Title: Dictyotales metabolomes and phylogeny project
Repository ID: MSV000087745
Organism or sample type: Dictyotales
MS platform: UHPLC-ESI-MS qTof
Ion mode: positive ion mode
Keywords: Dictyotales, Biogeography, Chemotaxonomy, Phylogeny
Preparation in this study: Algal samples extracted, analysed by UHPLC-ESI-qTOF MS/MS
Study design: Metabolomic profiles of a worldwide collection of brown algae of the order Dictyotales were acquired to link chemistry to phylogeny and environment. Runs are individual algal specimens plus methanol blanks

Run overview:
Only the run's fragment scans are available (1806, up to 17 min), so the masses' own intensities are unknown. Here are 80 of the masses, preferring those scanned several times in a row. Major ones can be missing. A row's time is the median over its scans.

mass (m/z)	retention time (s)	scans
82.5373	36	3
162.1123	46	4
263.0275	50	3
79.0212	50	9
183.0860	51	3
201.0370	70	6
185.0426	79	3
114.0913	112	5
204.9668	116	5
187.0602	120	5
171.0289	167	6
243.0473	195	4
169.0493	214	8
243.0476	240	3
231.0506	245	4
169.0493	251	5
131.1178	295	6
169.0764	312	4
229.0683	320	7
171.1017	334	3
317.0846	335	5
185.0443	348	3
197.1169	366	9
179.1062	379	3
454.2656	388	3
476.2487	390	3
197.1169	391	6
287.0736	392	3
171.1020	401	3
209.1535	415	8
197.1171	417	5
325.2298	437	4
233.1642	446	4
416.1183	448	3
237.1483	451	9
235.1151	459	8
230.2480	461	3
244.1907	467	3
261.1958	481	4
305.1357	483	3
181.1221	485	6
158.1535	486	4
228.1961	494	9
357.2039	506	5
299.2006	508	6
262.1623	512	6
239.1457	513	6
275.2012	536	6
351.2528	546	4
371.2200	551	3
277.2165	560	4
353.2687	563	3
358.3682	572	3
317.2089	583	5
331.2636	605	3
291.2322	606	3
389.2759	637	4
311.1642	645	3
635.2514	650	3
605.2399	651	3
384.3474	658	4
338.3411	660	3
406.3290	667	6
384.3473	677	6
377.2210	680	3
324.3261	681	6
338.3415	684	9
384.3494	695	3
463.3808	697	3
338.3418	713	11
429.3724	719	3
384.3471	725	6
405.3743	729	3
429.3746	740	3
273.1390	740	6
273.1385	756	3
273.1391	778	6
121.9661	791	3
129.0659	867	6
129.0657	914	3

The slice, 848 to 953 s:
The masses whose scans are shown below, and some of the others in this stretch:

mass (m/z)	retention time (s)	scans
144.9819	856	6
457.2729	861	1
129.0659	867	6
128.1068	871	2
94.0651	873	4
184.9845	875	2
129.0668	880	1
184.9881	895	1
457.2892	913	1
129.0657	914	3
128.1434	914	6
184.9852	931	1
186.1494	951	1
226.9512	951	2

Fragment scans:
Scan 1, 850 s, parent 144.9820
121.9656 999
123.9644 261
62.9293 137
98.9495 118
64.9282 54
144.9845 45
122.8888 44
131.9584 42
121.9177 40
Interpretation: Likely inorganic or metal-containing ion. Estimated probability 0.80.

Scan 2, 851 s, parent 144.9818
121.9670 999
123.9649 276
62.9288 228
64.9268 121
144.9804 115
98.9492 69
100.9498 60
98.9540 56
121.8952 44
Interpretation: Likely inorganic or metal-containing ion. Estimated probability 0.80.

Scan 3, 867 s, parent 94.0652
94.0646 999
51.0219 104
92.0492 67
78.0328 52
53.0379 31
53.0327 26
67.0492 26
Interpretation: Likely formula C6H7N ([M+H]+, ion C6H8N+). Estimated probability 0.93. Likely class: Pyridines and derivatives.
Possible structures (probability):
2-Methylpyridine, Cc1ccccn1 as [M+H]+ 0.28
3-Methylpyridine, Cc1cccnc1 as [M+H]+ 0.08
4-Methylpyridine, Cc1ccncc1 as [M+H]+ 0.08
N-Methylpyridinium, C[n+]1ccccc1 as [M]+ 0.05
something else 0.51
Peaks:
m/z 94.0646 C6H8N+ (precursor)
m/z 78.0328 C5H4N+ (CH4 lost)
m/z 53.0379 C4H5+ (C2H3N lost)
m/z 51.0219 C4H3+ (C2H5N lost)

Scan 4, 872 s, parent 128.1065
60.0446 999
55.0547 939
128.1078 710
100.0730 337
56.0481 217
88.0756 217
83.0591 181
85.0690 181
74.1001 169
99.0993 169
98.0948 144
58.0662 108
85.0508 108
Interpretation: Likely formula C7H13NO ([M+H]+, ion C7H14NO+). Estimated probability 0.97.
Peaks:
m/z 128.1078 C7H14NO+ (precursor)
m/z 88.0756 C4H10NO+ (C3H4 lost)
m/z 60.0446 C2H6NO+ (C5H8 lost)
m/z 55.0547 C4H7+ (C3H7NO lost)

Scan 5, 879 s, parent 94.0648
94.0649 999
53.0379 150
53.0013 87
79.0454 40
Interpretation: Ion formula C6H8N+; adduct and structure open. Estimated probability 1.00.
Peaks:
m/z 94.0649 C6H8N+ (precursor)
m/z 53.0379 C4H5+ (C2H3N lost)

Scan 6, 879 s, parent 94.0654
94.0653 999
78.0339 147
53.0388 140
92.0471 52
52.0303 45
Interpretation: Ion formula C6H8N+; adduct and structure open. Estimated probability 1.00.
Peaks:
m/z 94.0653 C6H8N+ (precursor)
m/z 78.0339 C5H4N+ (CH4 lost)
m/z 53.0388 C4H5+ (C2H3N lost)

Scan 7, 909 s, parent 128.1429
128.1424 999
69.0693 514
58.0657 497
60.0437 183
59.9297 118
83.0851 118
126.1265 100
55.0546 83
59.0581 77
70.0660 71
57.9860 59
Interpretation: Likely formula C8H17N ([M+H]+, ion C8H18N+). Estimated probability 0.93.
Peaks:
m/z 128.1424 C8H18N+ (precursor)
m/z 83.0851 C6H11+ (C2H7N lost)
m/z 70.0660 C4H8N+ (C4H10 lost)
m/z 69.0693 C5H9+ (C3H9N lost)
m/z 58.0657 C3H8N+ (C5H10 lost)
m/z 55.0546 C4H7+ (C4H11N lost)

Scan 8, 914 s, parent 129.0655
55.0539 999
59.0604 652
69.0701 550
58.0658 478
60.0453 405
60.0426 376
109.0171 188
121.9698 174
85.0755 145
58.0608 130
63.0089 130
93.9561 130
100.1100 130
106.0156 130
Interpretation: Likely formula C5H8N2O2 ([M+H]+, ion C5H9N2O2+). Estimated probability 0.98.
Peaks:
m/z 85.0755 C4H9N2+ (CO2 lost)
m/z 60.0453 C2H6NO+ (C3H3NO lost)
m/z 59.0604 C2H7N2+ (C3H2O2 lost)
m/z 58.0658 C3H8N+ (C2HNO2 lost)
m/z 55.0539 C4H7+ (CH2N2O2 lost)

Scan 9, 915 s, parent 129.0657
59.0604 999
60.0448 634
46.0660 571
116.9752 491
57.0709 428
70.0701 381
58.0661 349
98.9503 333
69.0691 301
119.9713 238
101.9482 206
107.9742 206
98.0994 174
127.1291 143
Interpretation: Likely formula C5H8N2O2 ([M+H]+, ion C5H9N2O2+). Estimated probability 0.94.
Possible structures for C5H8N2O2 [M+H]+ (probability):
5,6-dihydro thymine, CC1CNC(=O)NC1=O 0.13
1-methyldiazinane-3,5-dione, CN1CC(=O)CC(=O)N1 0.07
N-(1-isocyanatoethyl)acetamide, CC(=O)NC(C)N=C=O 0.03
something else 0.77
Peaks:
m/z 60.0448 C2H6NO+ (C3H3NO lost)
m/z 59.0604 C2H7N2+ (C3H2O2 lost)
m/z 58.0661 C3H8N+ (C2HNO2 lost)
m/z 57.0709 C4H9+ (CN2O2 lost)
m/z 46.0660 C2H8N+ (C3HNO2 lost)

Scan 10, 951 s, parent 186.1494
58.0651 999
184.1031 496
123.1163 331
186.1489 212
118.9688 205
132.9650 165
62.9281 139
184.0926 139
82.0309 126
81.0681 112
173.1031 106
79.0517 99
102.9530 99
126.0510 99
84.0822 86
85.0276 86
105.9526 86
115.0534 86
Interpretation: Best ion formula, uncertain: C10H20NO2+.

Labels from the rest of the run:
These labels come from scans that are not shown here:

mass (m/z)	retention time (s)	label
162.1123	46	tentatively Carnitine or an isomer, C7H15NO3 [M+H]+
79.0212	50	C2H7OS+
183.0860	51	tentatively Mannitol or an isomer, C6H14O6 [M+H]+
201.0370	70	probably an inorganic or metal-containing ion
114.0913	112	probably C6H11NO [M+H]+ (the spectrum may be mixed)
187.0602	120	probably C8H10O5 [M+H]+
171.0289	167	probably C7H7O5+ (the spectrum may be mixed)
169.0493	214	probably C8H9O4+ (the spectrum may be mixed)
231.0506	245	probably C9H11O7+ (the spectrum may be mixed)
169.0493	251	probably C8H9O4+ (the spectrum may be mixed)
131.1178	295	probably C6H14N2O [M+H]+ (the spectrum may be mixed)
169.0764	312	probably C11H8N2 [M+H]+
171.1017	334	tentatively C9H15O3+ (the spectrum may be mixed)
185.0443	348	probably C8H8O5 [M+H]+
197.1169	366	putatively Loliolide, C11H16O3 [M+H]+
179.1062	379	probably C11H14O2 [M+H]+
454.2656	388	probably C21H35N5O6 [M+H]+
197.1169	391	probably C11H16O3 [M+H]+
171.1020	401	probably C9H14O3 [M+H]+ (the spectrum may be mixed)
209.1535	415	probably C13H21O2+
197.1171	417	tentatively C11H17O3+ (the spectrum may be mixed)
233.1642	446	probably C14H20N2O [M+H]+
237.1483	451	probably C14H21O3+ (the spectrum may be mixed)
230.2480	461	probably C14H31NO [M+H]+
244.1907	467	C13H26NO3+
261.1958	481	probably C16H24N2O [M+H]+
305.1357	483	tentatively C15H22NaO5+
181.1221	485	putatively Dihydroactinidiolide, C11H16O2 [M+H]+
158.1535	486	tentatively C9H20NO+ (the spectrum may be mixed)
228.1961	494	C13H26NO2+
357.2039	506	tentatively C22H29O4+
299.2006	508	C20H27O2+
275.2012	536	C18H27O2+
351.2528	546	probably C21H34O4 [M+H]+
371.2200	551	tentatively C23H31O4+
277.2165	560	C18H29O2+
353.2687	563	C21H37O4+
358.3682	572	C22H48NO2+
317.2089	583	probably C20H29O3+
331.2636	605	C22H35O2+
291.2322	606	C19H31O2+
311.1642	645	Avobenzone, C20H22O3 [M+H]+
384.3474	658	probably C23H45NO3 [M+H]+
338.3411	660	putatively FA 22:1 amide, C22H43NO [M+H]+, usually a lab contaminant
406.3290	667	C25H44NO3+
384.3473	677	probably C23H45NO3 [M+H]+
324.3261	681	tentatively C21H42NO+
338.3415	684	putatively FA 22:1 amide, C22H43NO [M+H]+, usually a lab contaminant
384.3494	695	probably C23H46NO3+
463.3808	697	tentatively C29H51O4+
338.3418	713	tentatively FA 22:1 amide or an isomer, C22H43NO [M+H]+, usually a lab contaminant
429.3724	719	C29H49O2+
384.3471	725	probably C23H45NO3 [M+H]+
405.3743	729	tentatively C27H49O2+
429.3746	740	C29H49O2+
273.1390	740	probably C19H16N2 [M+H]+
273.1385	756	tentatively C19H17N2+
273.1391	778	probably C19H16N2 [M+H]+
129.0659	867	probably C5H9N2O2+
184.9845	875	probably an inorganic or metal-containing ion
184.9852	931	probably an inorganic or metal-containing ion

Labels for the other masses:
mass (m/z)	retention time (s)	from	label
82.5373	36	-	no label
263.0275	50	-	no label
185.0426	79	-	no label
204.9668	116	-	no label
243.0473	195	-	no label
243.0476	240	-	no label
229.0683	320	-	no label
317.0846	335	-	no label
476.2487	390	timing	probably [M+Na]+ of the molecule that gives 454.2656 (C21H35N5O6)
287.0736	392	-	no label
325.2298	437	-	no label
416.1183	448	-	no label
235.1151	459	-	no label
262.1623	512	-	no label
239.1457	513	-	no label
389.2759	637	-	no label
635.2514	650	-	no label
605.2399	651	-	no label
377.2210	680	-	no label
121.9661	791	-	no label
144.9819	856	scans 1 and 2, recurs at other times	probably an inorganic or metal-containing ion (perhaps background, or a peak's tail)
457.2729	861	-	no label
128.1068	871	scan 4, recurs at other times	probably C7H13NO [M+H]+ (perhaps background, or a peak's tail)
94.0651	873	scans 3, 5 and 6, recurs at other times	probably C6H7N [M+H]+ (perhaps background, or a peak's tail)
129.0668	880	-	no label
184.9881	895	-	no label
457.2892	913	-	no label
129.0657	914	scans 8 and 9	probably C5H8N2O2 [M+H]+
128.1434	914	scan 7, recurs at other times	probably C8H17N [M+H]+ (perhaps background, or a peak's tail)
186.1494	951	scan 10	tentatively C10H20NO2+
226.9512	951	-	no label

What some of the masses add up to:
- At 388 s, 2 masses probably come from one molecule, C21H35N5O6: 454.2656 [M+H]+ and 476.2487 [M+Na]+.